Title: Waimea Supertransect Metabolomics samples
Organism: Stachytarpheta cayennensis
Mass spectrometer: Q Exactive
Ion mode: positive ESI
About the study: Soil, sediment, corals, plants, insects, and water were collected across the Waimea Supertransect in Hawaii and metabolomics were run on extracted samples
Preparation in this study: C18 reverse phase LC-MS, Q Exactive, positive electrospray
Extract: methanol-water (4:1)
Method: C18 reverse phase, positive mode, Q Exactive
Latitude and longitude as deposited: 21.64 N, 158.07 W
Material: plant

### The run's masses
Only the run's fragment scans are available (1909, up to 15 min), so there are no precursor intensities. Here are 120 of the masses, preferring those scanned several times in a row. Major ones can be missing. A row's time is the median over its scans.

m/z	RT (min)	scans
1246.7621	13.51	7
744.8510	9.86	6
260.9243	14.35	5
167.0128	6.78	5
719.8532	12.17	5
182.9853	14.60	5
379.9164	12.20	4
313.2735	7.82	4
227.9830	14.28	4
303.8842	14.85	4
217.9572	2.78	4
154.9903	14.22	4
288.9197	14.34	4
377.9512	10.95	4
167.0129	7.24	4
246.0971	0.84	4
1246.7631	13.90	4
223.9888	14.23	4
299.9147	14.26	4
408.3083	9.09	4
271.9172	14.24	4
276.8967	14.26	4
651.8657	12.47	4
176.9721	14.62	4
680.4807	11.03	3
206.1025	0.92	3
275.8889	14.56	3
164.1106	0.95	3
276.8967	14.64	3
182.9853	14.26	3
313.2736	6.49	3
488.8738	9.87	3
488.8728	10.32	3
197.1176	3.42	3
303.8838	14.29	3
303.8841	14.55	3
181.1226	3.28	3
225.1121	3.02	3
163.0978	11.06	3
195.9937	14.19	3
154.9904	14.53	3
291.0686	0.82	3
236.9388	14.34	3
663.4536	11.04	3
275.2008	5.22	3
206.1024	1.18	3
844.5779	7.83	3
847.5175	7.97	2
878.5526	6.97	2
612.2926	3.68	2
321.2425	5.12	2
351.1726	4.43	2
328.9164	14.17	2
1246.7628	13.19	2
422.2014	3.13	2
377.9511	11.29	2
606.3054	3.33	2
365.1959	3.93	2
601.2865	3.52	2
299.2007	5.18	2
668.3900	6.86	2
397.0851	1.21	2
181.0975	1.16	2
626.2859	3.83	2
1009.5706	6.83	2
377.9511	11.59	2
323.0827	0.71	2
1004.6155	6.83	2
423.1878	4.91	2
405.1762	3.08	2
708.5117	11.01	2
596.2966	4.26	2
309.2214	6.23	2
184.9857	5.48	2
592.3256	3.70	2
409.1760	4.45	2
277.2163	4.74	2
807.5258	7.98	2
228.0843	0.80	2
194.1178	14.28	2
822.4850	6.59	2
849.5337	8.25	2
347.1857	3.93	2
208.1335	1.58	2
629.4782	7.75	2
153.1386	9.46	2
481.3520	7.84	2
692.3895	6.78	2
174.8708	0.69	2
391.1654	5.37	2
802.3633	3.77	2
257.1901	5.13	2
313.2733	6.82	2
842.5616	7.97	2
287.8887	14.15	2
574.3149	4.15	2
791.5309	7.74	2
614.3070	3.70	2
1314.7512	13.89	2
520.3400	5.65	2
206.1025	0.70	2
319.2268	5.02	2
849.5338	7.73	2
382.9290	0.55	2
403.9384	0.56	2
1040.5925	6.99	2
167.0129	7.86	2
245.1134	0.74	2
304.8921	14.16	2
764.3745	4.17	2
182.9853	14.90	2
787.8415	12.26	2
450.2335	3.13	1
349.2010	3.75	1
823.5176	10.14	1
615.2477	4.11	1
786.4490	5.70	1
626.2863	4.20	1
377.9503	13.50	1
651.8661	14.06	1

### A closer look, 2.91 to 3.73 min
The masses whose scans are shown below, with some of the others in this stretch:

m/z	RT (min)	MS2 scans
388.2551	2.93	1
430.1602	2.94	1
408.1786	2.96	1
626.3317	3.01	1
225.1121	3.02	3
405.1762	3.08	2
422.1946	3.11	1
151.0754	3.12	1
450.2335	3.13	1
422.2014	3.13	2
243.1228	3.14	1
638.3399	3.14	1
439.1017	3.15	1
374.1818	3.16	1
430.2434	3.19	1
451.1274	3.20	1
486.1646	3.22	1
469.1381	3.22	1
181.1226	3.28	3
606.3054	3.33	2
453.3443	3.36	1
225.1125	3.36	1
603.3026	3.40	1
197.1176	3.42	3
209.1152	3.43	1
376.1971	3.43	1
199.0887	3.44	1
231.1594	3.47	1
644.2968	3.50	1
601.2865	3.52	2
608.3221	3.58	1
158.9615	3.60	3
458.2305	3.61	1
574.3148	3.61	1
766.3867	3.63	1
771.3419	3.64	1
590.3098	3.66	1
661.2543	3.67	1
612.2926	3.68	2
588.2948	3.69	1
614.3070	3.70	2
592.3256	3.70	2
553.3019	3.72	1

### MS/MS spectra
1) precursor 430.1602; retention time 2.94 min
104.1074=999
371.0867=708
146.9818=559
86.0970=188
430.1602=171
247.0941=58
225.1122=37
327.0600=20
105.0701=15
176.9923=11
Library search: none. No confident formula. By mass alone: 104.1074 C5H14NO+, 86.0970 C5H12N+.

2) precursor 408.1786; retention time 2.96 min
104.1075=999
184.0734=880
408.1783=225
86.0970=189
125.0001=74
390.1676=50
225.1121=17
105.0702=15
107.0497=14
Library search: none. No confident formula. By mass alone: 104.1075 C5H14NO+, 86.0970 C5H12N+.

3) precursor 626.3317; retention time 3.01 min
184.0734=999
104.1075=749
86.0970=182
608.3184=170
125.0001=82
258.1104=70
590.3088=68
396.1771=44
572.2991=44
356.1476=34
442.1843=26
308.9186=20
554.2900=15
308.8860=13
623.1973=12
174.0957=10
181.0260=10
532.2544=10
Ion C28H53NO12P+, likely [M+H]+ of C28H52NO12P; structure open. This scan alone may not settle the call. Estimated probability 0.86.
Fragment ions:
- 86.0970 C5H12N+
- 104.1075 C5H14NO+
- 125.0001 C2H6O4P+
- 184.0734 C5H15NO4P+
- 258.1104 C8H21NO6P+
- 572.2991 C28H47NO9P+

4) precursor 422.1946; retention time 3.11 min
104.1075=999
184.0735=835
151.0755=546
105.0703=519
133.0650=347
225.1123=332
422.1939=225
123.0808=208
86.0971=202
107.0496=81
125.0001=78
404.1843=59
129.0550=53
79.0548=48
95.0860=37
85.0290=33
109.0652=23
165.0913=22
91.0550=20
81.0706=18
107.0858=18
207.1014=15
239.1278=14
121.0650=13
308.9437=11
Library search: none. Candidate ion formulas, none certain: C18H33NO8P+, score 0.61. The first would be C18H32NO8P as [M+H]+. If C18H33NO8P+: assigned product ions: 404.1843 C18H31NO7P+, 225.1123 C12H17O4+, 184.0735 C5H15NO4P+, 151.0755 C9H11O2+, 133.0650 C9H9O+, 129.0550 C6H9O3+, 125.0001 C2H6O4P+, 123.0808 C8H11O+, 107.0496 C7H7O+, 105.0703 C8H9+, 104.1075 C5H14NO+, 86.0971 C5H12N+, 79.0548 C6H7+.

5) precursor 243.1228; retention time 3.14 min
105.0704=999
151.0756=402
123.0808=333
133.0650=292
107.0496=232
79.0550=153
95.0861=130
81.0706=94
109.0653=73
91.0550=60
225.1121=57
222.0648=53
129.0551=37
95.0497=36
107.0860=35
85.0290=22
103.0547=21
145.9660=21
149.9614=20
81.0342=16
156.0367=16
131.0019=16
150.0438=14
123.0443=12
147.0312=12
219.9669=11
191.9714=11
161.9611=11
Ion C12H19O5+, likely [M+H]+ of C12H18O5; structure open. Estimated probability 0.82.
Fragment ions:
- 79.0550 C6H7+
- 81.0706 C6H9+
- 91.0550 C7H7+
- 95.0861 C7H11+
- 105.0704 C8H9+
- 107.0496 C7H7O+
- 109.0653 C7H9O+
- 123.0808 C8H11O+
- 133.0650 C9H9O+
- 151.0756 C9H11O2+
- 225.1121 C12H17O4+

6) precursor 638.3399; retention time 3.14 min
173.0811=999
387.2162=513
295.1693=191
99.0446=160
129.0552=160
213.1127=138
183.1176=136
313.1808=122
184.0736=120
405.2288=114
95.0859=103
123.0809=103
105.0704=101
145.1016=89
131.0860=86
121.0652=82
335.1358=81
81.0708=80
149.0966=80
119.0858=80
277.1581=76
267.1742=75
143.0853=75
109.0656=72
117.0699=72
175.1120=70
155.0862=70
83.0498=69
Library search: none. No confident formula. By mass alone: 155.0862 C12H11+, 149.0966 C10H13O+, 145.1016 C11H13+, 131.0860 C10H11+, 129.0552 C6H9O3+, 123.0809 C8H11O+, 121.0652 C8H9O+, 119.0858 C9H11+, 117.0699 C9H9+, 109.0656 C7H9O+, 105.0704 C8H9+, 99.0446 C5H7O2+, 95.0859 C7H11+, 83.0498 C5H7O+.

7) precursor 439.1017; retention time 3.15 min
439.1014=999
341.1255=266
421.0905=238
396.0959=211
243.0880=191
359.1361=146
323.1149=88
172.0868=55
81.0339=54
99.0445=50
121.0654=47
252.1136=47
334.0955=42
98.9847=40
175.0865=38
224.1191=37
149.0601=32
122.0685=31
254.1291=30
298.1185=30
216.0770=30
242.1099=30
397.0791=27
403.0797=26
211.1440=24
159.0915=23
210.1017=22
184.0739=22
Ion C17H20N4O8P+, likely [M+H]+ of C17H19N4O8P; structure open. Estimated probability 0.87.
Candidates for C17H19N4O8P [M+H]+, with the chance of each:
- Cc1cc2nc3c(O)nc(=O)nc-3n(CC(O)C(O)C3COP(=O)(O)O3)c2cc1C: 0.14
- none of these: 0.86
Fragment ions:
- 81.0339 C5H5O+
- 98.9847 H4O4P+
- 99.0445 C5H7O2+
- 121.0654 C8H9O+
- 159.0915 C10H11N2+
- 172.0868 C10H10N3+
- 175.0865 C10H11N2O+
- 216.0770 C11H10N3O2+
- 224.1191 C14H14N3+
- 252.1136 C15H14N3O+
- 254.1291 C15H16N3O+
- 334.0955 C15H17N3O4P+
- 341.1255 C17H17N4O4+
- 359.1361 C17H19N4O5+
- 396.0959 C16H19N3O7P+
- 439.1014 C17H20N4O8P+ precursor

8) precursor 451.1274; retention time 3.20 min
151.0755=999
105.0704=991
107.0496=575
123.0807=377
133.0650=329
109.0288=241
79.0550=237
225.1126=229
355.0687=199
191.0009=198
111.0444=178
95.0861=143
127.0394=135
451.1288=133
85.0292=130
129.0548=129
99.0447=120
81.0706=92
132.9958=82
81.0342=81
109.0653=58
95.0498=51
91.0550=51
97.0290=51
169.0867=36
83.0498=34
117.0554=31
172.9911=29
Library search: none. Candidate ion formulas, none certain: C18H27O11S+, score 0.51. The first would be C18H26O11S as [M+H]+. If C18H27O11S+: fragments: 225.1126 C12H17O4+, 191.0009 C6H7O5S+, 151.0755 C9H11O2+, 133.0650 C9H9O+, 132.9958 C4H5O3S+, 129.0548 C6H9O3+, 127.0394 C6H7O3+, 123.0807 C8H11O+, 111.0444 C6H7O2+, 109.0653 C7H9O+, 109.0288 C6H5O2+, 107.0496 C7H7O+, 105.0704 C8H9+, 99.0447 C5H7O2+, 97.0290 C5H5O2+, 95.0861 C7H11+, 95.0498 C6H7O+, 91.0550 C7H7+, 85.0292 C4H5O2+, 81.0706 C6H9+, 81.0342 C5H5O+, 79.0550 C6H7+.

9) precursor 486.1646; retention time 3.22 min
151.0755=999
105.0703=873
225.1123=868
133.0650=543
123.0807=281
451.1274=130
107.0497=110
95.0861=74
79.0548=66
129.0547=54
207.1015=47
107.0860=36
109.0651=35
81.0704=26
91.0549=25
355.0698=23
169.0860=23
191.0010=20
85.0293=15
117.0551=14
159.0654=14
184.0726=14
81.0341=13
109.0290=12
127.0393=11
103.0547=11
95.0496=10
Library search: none. Candidate ion formulas, none certain: C18H32NO12S+, score 0.26. By mass alone: 129.0547 C6H9O3+, 123.0807 C8H11O+, 107.0497 C7H7O+, 105.0703 C8H9+, 95.0861 C7H11+, 79.0548 C6H7+.

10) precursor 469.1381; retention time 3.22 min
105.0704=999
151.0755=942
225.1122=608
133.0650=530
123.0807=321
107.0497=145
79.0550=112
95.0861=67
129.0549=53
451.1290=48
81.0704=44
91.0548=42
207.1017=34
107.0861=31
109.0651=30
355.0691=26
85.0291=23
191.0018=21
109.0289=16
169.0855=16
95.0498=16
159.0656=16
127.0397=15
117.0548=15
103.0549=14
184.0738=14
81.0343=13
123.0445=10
C20H18FN8O5+ fits the precursor's mass; [M+H]+ of C20H17FN8O5. Structure not assigned.
Fragment ions:
- 81.0704 C6H9+
- 95.0861 C7H11+
- 105.0704 C8H9+
- 107.0497 C7H7O+
- 123.0807 C8H11O+
- 129.0549 C6H9O3+
- 133.0650 C9H9O+
- 151.0755 C9H11O2+
- 451.1290 C20H16FN8O4+

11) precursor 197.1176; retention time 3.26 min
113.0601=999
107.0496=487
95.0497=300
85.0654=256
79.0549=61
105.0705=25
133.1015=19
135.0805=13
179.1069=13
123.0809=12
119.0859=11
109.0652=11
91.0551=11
Ion formula C11H17O3+; adduct and structure open. Estimated probability 0.98.
Fragment ions:
- 79.0549 C6H7+
- 85.0654 C5H9O+
- 95.0497 C6H7O+
- 107.0496 C7H7O+
- 113.0601 C6H9O2+

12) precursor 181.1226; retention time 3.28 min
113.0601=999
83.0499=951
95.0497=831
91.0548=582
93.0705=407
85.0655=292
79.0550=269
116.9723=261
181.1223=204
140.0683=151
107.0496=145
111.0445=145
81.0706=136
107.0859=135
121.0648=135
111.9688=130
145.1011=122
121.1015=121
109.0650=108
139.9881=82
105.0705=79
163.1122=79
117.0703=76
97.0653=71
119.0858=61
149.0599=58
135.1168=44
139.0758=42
Ion formula C11H17O2+; adduct and structure open. Estimated probability 1.00.
Fragment ions:
- 79.0550 C6H7+
- 81.0706 C6H9+
- 83.0499 C5H7O+
- 85.0655 C5H9O+
- 91.0548 C7H7+
- 93.0705 C7H9+
- 95.0497 C6H7O+
- 97.0653 C6H9O+
- 105.0705 C8H9+
- 107.0496 C7H7O+
- 107.0859 C8H11+
- 109.0650 C7H9O+
- 111.0445 C6H7O2+
- 113.0601 C6H9O2+
- 117.0703 C9H9+
- 119.0858 C9H11+
- 121.0648 C8H9O+
- 121.1015 C9H13+
- 135.1168 C10H15+
- 139.0758 C8H11O2+
- 145.1011 C11H13+
- 163.1122 C11H15O+
- 181.1223 C11H17O2+ precursor

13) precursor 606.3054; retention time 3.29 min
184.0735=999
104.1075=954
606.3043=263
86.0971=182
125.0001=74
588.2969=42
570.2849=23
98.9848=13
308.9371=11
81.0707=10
Best ion formula, uncertain: C28H49NO11P+. Estimated probability 0.54.
Fragment ions:
- 86.0971 C5H12N+
- 104.1075 C5H14NO+
- 125.0001 C2H6O4P+
- 184.0735 C5H15NO4P+
- 588.2969 C28H47NO10P+
- 606.3043 C28H49NO11P+ precursor

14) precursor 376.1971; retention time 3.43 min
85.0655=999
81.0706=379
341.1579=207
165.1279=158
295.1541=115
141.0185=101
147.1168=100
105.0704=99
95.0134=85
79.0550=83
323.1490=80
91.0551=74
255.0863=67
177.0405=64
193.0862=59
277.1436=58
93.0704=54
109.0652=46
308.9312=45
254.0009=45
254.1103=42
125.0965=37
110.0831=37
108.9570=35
Best ion formula, uncertain: C17H30NO8+. Estimated probability 0.60.
Fragment ions:
- 79.0550 C6H7+
- 81.0706 C6H9+
- 85.0655 C5H9O+
- 91.0551 C7H7+
- 93.0704 C7H9+
- 95.0134 C5H3O2+
- 105.0704 C8H9+
- 109.0652 C7H9O+
- 141.0185 C6H5O4+
- 147.1168 C11H15+
- 165.1279 C11H17O+
- 177.0405 C6H9O6+
- 193.0862 C11H13O3+
- 277.1436 C16H21O4+

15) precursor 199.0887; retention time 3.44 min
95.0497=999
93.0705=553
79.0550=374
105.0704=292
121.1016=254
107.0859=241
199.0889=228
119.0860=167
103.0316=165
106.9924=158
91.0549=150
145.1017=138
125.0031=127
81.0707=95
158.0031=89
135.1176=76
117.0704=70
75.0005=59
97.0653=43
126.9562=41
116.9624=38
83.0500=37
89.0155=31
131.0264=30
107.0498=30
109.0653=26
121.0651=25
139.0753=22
Best ion formula, uncertain: C11H16ClO+. Estimated probability 0.53.
Fragment ions:
- 75.0005 C3H4Cl+
- 79.0550 C6H7+
- 81.0707 C6H9+
- 91.0549 C7H7+
- 93.0705 C7H9+
- 95.0497 C6H7O+
- 97.0653 C6H9O+
- 103.0316 C5H8Cl+
- 105.0704 C8H9+
- 107.0859 C8H11+
- 117.0704 C9H9+
- 119.0860 C9H11+
- 121.1016 C9H13+
- 135.1176 C10H15+
- 145.1017 C11H13+
- 199.0889 C11H16ClO+ precursor

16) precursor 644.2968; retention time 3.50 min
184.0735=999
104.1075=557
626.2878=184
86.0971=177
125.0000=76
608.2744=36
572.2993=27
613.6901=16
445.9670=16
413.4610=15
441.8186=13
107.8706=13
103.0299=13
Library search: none. No confident formula. Precursor loses H2O to 626.2878. By mass alone: 104.1075 C5H14NO+, 86.0971 C5H12N+.

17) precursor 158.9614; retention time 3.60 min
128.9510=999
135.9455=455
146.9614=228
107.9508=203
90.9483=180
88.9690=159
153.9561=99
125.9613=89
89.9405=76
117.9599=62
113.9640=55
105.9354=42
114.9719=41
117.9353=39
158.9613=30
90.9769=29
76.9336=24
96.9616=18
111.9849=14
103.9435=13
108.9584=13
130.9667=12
Reads as salt cluster ion. Estimated probability 0.80.

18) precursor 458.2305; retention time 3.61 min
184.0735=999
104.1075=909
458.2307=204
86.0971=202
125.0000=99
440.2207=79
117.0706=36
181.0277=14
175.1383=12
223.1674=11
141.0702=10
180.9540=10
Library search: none. Candidate ion formulas, none certain: C22H37NO7P+, score 0.86; C27H33NNaO4+, score 0.12. The first would be C22H36NO7P as [M+H]+. If C22H37NO7P+: assigned ions: 440.2207 C22H35NO6P+, 184.0735 C5H15NO4P+, 125.0000 C2H6O4P+, 104.1075 C5H14NO+, 86.0971 C5H12N+.

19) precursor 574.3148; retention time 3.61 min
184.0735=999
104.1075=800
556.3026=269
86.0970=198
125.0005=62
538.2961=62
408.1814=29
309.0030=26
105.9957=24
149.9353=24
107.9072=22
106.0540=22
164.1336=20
Ion C28H49NO9P+, likely [M+H]+ of C28H48NO9P; structure open. Estimated probability 0.90.
Fragment ions:
- 86.0970 C5H12N+
- 104.1075 C5H14NO+
- 125.0005 C2H6O4P+
- 184.0735 C5H15NO4P+
- 538.2961 C28H45NO7P+

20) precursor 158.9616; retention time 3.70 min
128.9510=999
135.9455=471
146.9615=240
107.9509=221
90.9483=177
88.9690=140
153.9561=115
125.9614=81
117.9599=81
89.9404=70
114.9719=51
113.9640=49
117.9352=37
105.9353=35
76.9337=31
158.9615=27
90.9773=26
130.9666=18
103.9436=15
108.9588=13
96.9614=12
Reads as salt cluster ion. Estimated probability 0.80.

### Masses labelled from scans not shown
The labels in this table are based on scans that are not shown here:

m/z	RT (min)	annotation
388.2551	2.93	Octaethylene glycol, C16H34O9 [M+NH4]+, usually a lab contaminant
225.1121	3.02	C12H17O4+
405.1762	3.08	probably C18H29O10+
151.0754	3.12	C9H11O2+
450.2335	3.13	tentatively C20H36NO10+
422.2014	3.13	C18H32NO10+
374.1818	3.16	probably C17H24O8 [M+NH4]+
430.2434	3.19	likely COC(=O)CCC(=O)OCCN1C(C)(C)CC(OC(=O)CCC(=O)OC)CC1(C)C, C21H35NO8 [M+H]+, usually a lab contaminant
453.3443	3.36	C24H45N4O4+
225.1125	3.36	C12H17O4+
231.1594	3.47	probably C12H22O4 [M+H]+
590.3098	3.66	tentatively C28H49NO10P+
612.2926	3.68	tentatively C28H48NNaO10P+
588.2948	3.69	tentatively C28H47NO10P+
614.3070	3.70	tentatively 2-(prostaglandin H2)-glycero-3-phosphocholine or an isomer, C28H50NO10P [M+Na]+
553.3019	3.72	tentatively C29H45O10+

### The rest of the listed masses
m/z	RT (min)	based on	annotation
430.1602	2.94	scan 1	no label
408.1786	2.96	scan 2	no label
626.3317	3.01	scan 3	probably C28H52NO12P [M+H]+
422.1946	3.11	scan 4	no label
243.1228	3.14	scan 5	probably C12H18O5 [M+H]+
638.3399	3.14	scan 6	no label
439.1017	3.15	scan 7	probably C17H19N4O8P [M+H]+
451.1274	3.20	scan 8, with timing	probably [M+H-H2O]+ of the molecule that gives 469.1381 (C20H17FN8O5)
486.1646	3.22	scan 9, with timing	probably [M+NH4]+ of the molecule that gives 469.1381 (C20H17FN8O5)
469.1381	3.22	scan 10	probably C20H17FN8O5 [M+H]+
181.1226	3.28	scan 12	C11H17O2+
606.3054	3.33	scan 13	tentatively C28H49NO11P+
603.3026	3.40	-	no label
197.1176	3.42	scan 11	C11H17O3+
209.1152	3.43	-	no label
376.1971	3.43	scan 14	tentatively C17H30NO8+
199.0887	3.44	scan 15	tentatively C11H16ClO+
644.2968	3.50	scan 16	no label
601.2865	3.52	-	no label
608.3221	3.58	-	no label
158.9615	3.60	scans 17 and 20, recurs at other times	probably a salt cluster ion (perhaps background, or a peak's tail)
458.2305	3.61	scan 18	no label
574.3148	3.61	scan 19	probably C28H48NO9P [M+H]+
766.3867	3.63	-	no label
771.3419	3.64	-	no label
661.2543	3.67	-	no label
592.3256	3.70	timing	probably [M+H]+ of the molecule that gives 614.3070 (C28H50NO10P)

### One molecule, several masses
- At 3.22 min, 3 masses probably come from one molecule, C20H17FN8O5: 469.1381 [M+H]+, 486.1646 [M+NH4]+ and 451.1274 [M+H-H2O]+.
- At 3.70 min, 2 masses probably come from one molecule, tentatively 2-(prostaglandin H2)-glycero-3-phosphocholine or an isomer (C28H50NO10P): 614.3070 [M+Na]+ and 592.3256 [M+H]+.